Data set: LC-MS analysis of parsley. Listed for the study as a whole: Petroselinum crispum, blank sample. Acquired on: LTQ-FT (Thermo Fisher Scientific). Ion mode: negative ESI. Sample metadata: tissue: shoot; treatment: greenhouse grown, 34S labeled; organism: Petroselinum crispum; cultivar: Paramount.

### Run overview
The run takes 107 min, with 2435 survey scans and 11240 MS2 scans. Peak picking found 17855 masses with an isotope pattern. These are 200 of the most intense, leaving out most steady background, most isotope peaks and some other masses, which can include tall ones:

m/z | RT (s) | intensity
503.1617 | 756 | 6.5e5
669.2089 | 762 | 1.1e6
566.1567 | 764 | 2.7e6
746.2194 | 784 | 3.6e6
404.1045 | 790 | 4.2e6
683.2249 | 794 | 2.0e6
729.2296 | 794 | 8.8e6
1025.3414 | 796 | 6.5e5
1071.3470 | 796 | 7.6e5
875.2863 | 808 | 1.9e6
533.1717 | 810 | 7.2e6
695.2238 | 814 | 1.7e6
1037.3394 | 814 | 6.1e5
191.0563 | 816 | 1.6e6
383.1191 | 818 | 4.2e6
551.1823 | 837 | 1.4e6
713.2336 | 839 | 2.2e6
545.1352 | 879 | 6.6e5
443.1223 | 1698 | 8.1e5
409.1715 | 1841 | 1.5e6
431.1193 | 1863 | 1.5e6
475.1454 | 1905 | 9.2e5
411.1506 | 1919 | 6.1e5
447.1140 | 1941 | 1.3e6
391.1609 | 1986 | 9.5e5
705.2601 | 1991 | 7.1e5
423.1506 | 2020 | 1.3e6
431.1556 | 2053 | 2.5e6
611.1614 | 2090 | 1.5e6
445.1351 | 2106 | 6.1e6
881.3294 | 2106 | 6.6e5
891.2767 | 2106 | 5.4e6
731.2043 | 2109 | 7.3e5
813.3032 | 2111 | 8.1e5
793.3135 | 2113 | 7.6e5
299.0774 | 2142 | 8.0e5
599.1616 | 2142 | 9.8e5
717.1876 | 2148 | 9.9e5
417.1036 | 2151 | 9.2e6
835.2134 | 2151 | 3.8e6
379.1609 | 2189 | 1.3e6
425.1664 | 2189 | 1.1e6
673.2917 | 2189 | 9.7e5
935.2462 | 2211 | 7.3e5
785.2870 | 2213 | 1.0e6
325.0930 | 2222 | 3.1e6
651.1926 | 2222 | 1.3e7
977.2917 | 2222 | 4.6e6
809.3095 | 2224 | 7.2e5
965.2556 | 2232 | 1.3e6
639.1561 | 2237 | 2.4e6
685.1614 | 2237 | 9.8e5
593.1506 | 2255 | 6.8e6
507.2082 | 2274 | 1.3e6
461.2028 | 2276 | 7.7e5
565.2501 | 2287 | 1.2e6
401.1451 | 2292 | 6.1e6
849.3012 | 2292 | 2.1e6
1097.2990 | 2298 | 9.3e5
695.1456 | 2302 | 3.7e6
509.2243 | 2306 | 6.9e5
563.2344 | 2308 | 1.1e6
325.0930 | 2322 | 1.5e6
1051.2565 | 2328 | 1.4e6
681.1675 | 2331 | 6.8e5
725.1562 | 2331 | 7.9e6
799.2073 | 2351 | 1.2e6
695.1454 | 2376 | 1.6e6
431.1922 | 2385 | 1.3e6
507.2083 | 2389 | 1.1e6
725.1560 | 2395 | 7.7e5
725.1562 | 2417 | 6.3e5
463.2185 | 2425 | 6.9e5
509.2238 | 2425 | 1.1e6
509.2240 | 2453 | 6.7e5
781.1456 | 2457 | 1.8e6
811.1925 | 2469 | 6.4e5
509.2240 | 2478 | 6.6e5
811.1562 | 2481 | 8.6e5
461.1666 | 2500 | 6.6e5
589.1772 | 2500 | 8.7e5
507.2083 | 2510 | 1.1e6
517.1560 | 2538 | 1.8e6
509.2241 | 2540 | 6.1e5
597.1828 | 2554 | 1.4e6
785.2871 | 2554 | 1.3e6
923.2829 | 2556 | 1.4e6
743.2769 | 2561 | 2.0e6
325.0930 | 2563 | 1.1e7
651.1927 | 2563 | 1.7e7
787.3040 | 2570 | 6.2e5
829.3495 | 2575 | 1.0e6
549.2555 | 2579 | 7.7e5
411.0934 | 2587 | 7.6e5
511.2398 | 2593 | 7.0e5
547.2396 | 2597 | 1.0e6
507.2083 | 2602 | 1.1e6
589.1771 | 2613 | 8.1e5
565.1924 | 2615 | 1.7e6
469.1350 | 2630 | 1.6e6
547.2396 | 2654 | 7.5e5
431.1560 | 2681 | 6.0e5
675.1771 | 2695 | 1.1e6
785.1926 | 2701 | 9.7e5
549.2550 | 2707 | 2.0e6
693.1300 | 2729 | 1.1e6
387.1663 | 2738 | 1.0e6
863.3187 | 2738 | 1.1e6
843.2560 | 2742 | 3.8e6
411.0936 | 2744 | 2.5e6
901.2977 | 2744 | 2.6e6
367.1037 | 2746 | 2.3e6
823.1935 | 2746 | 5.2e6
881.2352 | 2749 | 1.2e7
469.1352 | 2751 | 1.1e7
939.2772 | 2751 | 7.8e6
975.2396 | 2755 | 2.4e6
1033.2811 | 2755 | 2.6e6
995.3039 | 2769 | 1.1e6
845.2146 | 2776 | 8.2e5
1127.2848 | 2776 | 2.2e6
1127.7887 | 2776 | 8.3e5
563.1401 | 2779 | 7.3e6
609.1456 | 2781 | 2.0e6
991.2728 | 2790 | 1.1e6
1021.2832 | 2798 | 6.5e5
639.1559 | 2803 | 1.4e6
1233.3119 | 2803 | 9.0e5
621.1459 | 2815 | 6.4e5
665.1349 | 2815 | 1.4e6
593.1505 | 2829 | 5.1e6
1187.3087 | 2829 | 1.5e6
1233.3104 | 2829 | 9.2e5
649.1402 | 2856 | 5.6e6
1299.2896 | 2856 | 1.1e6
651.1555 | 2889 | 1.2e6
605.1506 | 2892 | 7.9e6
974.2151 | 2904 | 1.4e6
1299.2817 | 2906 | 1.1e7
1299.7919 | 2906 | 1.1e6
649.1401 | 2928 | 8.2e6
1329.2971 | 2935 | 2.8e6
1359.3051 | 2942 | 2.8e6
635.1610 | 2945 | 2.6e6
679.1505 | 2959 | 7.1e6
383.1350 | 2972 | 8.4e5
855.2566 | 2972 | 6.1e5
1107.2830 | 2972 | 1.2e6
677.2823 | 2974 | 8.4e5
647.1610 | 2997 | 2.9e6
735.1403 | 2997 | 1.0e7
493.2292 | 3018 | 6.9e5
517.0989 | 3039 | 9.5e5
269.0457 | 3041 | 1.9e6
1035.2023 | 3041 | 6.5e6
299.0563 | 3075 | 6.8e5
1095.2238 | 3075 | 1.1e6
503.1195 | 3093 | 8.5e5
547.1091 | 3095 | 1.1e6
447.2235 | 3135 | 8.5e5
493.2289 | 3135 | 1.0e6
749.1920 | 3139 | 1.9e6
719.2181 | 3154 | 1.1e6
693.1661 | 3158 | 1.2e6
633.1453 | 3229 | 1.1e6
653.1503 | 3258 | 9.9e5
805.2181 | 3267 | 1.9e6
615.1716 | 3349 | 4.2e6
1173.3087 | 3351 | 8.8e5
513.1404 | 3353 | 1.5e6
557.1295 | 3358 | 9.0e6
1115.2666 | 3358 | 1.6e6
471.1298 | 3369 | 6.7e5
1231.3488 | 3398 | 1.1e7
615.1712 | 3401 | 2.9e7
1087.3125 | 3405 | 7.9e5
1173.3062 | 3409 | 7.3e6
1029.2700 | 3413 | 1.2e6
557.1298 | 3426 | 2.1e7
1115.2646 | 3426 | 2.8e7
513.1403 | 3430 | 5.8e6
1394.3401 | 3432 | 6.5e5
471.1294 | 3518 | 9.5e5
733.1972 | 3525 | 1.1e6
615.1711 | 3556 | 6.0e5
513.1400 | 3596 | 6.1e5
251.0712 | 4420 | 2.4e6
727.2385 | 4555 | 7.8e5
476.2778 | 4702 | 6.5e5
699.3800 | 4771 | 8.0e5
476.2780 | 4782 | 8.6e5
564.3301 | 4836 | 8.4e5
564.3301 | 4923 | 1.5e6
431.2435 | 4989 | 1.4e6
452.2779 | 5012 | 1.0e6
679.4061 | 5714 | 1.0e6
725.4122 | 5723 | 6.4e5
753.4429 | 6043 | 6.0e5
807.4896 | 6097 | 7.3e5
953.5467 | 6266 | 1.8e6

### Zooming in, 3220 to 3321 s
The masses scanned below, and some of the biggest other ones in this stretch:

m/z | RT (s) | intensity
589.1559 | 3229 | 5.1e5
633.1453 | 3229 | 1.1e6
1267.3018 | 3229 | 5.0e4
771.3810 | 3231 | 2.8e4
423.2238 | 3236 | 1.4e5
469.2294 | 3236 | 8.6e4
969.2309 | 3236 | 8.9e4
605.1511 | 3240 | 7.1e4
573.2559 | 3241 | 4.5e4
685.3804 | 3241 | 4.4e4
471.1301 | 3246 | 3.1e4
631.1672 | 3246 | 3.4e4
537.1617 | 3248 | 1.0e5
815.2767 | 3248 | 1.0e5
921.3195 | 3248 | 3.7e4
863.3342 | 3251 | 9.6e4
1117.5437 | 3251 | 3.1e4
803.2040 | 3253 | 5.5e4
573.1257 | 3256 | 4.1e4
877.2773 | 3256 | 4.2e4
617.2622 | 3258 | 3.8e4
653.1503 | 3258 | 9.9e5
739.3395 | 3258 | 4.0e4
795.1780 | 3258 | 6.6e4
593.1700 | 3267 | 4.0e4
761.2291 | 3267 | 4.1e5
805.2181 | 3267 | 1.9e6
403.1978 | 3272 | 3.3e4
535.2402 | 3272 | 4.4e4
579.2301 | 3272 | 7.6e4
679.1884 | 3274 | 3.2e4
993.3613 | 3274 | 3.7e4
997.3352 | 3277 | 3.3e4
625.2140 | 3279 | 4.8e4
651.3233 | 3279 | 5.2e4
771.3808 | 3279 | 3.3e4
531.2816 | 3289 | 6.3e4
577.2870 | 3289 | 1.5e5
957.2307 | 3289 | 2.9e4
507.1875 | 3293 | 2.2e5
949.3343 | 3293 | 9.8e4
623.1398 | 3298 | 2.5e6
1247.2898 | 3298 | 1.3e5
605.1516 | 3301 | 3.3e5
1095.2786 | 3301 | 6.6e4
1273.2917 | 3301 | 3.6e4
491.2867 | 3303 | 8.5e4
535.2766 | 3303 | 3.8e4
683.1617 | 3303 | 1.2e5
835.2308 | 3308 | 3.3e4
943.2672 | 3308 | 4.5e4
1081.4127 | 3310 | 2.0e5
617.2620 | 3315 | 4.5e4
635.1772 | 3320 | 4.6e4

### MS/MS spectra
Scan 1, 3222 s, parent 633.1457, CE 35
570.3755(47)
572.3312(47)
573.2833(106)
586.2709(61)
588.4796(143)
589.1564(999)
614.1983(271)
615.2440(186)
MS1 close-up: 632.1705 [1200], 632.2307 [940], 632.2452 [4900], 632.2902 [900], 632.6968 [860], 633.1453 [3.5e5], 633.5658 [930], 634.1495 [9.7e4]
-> Best ion formula, uncertain: C29H29O16-.
Fragment ions:
  589.1564 C28H29O14- (CO2 lost)

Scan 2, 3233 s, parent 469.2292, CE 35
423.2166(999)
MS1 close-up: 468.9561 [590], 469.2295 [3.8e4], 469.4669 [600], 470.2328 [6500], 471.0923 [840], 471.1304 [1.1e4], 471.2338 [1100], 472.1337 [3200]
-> Best ion formula, uncertain: C20H37O12-. A better scan would help confirm this.

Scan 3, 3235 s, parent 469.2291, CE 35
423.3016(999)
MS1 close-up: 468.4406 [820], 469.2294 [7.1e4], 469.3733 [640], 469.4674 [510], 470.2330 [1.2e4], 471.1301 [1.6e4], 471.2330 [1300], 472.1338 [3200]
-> Best ion formula, uncertain: C20H37O12-. A better scan would help confirm this. Some main peaks are unassigned, so the spectrum may be mixed.

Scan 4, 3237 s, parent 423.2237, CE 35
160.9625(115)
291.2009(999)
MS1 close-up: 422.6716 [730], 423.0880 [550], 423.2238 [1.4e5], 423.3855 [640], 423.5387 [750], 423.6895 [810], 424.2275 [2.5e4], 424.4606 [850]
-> Best ion formula, uncertain: C19H35O10-. This ion alone may not settle the call.

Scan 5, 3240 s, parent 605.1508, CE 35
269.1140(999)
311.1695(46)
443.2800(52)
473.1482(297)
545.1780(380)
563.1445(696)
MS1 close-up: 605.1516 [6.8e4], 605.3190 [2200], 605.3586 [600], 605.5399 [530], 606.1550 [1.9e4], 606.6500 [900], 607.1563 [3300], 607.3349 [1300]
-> Best ion formula, uncertain: C28H29O15-. A better scan would help confirm this. Some main peaks are unassigned, so the spectrum may be mixed.

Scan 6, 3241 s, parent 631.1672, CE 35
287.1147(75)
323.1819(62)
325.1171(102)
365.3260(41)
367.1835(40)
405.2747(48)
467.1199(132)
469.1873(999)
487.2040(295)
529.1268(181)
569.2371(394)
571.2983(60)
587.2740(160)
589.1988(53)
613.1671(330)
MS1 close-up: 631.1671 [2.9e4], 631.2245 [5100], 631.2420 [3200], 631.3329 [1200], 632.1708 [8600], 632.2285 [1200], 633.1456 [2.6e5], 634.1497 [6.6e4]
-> Best ion formula, uncertain: C30H31O15-. A better scan would help confirm this. Some main peaks are unassigned, so the spectrum may be mixed.

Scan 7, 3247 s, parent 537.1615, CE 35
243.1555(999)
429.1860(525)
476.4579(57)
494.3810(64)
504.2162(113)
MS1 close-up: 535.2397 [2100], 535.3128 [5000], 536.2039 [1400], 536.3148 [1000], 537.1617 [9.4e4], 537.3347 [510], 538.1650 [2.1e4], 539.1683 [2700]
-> Best ion formula, uncertain: C25H29O13-. A better scan would help confirm this. Some main peaks are unassigned, so the spectrum may be mixed.

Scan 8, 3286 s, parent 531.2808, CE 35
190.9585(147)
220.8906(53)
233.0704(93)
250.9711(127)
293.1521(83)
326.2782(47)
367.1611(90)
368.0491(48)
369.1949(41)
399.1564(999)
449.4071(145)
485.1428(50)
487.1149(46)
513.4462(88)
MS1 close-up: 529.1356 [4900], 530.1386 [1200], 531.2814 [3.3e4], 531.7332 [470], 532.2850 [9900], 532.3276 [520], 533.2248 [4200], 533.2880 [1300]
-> Best ion formula, uncertain: C26H43O11-. This ion alone may not settle the call. Some main peaks are unassigned, so the spectrum may be mixed.

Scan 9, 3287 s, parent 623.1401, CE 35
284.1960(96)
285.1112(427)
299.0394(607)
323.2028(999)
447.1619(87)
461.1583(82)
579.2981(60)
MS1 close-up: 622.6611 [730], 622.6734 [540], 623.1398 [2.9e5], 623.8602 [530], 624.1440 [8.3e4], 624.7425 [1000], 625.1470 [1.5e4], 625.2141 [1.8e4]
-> Best ion formula, uncertain: C31H27O14-.

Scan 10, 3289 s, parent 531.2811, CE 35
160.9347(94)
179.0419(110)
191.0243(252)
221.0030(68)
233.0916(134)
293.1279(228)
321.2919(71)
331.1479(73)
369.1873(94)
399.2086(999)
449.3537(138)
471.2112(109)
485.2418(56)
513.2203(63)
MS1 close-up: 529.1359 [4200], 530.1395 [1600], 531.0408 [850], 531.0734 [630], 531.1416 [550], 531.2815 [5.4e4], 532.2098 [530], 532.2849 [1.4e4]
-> Best ion formula, uncertain: C26H43O11-. This ion alone may not settle the call. Some main peaks are unassigned, so the spectrum may be mixed.

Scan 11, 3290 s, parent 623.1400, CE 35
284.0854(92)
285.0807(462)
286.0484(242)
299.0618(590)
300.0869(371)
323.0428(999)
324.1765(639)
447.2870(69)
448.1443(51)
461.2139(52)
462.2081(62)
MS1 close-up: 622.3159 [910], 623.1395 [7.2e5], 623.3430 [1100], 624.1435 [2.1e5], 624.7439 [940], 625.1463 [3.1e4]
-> Best ion formula, uncertain: C31H27O14-. A better scan would help confirm this.

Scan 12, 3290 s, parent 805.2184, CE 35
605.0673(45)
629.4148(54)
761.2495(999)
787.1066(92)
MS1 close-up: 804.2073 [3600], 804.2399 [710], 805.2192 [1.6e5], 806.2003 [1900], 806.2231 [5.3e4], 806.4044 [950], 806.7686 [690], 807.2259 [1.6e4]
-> Best ion formula, uncertain: C37H41O20-. A better scan would help confirm this. Some main peaks are unassigned, so the spectrum may be mixed.

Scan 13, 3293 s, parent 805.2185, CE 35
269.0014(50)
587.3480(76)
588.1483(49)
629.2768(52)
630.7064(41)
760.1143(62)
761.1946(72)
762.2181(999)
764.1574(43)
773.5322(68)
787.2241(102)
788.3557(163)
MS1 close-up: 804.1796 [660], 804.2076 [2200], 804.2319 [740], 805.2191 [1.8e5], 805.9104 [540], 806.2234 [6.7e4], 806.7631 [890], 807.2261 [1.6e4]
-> Best ion formula, uncertain: C37H41O20-. A better scan would help confirm this. Some main peaks are unassigned, so the spectrum may be mixed.

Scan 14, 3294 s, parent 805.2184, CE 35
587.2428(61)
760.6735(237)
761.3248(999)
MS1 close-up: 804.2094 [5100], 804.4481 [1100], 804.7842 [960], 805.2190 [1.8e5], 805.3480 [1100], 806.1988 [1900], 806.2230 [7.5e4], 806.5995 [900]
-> Best ion formula, uncertain: C37H41O20-. A better scan would help confirm this. Some main peaks are unassigned, so the spectrum may be mixed.

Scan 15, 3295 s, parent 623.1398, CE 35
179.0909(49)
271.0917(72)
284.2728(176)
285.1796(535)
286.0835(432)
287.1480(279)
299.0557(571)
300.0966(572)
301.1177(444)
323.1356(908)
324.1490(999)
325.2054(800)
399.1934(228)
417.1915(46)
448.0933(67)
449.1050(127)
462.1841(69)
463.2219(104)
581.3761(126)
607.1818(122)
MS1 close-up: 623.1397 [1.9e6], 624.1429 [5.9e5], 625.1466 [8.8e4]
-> Best ion formula, uncertain: C31H27O14-. A better scan would help confirm this.

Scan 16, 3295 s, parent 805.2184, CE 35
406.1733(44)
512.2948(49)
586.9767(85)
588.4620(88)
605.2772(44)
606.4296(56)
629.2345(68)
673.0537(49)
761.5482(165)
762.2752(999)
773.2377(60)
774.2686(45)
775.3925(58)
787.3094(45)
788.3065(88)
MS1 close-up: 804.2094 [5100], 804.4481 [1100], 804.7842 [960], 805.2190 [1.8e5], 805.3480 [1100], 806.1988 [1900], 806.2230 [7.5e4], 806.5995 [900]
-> Best ion formula, uncertain: C37H41O20-. A better scan would help confirm this. Some main peaks are unassigned, so the spectrum may be mixed.

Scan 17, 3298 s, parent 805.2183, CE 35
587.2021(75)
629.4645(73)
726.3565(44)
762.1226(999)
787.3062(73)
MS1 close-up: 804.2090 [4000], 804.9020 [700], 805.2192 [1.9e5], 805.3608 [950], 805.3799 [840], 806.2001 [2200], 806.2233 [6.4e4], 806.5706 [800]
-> Best ion formula, uncertain: C37H41O20-. A better scan would help confirm this. Some main peaks are unassigned, so the spectrum may be mixed.

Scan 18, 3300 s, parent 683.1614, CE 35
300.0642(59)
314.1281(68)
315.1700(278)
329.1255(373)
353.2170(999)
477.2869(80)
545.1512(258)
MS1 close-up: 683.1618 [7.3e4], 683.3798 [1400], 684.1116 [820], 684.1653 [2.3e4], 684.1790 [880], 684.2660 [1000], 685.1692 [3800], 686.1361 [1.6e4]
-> Best ion formula, uncertain: C33H31O16-. A better scan would help confirm this. Some main peaks are unassigned, so the spectrum may be mixed.

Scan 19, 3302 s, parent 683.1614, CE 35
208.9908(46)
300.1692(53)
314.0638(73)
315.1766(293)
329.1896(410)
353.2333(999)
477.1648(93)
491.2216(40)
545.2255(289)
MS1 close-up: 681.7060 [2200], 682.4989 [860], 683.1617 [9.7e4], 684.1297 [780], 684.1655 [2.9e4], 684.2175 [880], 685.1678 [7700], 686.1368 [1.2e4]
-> Best ion formula, uncertain: C33H31O16-. A better scan would help confirm this. Some main peaks are unassigned, so the spectrum may be mixed.

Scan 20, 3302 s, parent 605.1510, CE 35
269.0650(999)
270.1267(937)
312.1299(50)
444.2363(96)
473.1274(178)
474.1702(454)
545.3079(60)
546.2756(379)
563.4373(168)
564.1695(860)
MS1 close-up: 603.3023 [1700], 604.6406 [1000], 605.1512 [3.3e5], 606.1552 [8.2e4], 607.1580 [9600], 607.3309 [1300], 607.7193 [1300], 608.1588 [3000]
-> Composition C28H29O15-; not identified further. A better scan would help confirm this.

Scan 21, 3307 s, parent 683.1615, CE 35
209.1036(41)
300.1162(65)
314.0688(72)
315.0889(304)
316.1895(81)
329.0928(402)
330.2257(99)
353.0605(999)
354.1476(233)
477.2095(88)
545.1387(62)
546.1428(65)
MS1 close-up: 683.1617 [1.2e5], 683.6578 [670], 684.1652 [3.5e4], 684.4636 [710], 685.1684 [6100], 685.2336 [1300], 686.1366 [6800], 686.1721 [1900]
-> Best ion formula, uncertain: C33H31O16-.
Fragment ions:
  209.1036 C8H17O6-
  315.0889 C17H15O6-
  354.1476 C21H22O5-•

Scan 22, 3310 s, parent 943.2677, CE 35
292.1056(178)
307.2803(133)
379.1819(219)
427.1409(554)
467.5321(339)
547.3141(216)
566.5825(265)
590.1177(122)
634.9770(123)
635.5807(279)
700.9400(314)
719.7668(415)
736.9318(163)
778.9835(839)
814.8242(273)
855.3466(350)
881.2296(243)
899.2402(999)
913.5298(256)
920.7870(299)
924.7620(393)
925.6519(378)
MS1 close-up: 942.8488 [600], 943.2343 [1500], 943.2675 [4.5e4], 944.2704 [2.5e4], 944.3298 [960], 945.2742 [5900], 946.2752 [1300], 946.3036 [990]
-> Best ion formula, uncertain: C48H47O20-. A better scan would help confirm this. Some main peaks are unassigned, so the spectrum may be mixed.

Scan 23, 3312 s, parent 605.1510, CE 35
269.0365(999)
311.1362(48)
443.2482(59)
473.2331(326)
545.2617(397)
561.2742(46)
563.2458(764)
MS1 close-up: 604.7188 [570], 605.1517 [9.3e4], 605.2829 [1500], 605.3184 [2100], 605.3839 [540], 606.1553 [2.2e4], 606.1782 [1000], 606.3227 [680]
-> Best ion formula, uncertain: C28H29O15-. A better scan would help confirm this. Some main peaks are unassigned, so the spectrum may be mixed.

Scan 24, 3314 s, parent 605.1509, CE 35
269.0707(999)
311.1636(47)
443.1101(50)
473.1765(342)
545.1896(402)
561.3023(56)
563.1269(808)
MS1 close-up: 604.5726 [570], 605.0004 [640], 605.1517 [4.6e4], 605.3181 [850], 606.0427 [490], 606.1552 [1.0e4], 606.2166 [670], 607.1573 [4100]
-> Best ion formula, uncertain: C28H29O15-. A better scan would help confirm this. Some main peaks are unassigned, so the spectrum may be mixed.

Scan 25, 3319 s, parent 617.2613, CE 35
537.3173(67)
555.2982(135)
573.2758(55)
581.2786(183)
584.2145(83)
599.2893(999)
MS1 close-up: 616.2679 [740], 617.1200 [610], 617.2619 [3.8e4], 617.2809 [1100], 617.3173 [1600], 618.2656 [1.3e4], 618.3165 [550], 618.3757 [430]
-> Best ion formula, uncertain: C33H37N4O8-. Some main peaks are unassigned, so the spectrum may be mixed.

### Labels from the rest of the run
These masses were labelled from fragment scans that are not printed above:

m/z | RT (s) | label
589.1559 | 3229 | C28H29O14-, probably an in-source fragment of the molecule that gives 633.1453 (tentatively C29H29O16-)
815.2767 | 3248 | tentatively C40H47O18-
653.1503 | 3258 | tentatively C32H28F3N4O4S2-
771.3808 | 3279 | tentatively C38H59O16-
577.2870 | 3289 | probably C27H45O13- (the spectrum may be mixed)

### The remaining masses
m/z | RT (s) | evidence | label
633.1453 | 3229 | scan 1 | tentatively C29H29O16-
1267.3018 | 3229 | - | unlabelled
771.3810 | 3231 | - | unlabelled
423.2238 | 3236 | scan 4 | tentatively C19H35O10-
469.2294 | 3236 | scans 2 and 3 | tentatively C20H37O12-
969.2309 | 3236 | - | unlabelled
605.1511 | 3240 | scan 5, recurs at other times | tentatively C28H29O15- (the spectrum may be mixed) (perhaps background, or a peak's tail)
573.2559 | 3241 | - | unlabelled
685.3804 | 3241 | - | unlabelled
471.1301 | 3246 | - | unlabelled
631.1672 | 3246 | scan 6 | tentatively C30H31O15- (the spectrum may be mixed)
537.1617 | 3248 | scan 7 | tentatively C25H29O13- (the spectrum may be mixed)
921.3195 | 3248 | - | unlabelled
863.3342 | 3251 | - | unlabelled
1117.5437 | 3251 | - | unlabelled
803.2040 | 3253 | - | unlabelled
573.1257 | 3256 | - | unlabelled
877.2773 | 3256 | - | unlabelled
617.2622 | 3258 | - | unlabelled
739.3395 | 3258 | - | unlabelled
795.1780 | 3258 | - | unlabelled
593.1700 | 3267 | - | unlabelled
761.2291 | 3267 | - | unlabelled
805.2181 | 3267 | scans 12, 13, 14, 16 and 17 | tentatively C37H41O20- (the spectrum may be mixed)
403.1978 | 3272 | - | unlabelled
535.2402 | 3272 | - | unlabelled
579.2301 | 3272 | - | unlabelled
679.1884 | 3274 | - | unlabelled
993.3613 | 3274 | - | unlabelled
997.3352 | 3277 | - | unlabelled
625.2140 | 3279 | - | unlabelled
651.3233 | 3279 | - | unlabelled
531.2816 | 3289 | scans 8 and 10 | tentatively C26H43O11- (the spectrum may be mixed)
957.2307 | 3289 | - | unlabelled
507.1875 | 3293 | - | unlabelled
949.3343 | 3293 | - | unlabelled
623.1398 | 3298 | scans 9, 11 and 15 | tentatively C31H27O14-
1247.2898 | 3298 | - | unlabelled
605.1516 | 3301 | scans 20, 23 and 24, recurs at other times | probably C28H29O15- (perhaps background, or a peak's tail)
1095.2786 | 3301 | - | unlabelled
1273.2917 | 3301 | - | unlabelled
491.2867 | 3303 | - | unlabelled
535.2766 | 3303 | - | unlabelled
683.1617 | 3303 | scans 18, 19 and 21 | tentatively C33H31O16- (the spectrum may be mixed)
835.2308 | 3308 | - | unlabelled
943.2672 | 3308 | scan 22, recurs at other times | tentatively C48H47O20- (the spectrum may be mixed) (perhaps background, or a peak's tail)
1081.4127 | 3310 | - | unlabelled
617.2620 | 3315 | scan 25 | tentatively C33H37N4O8- (the spectrum may be mixed)
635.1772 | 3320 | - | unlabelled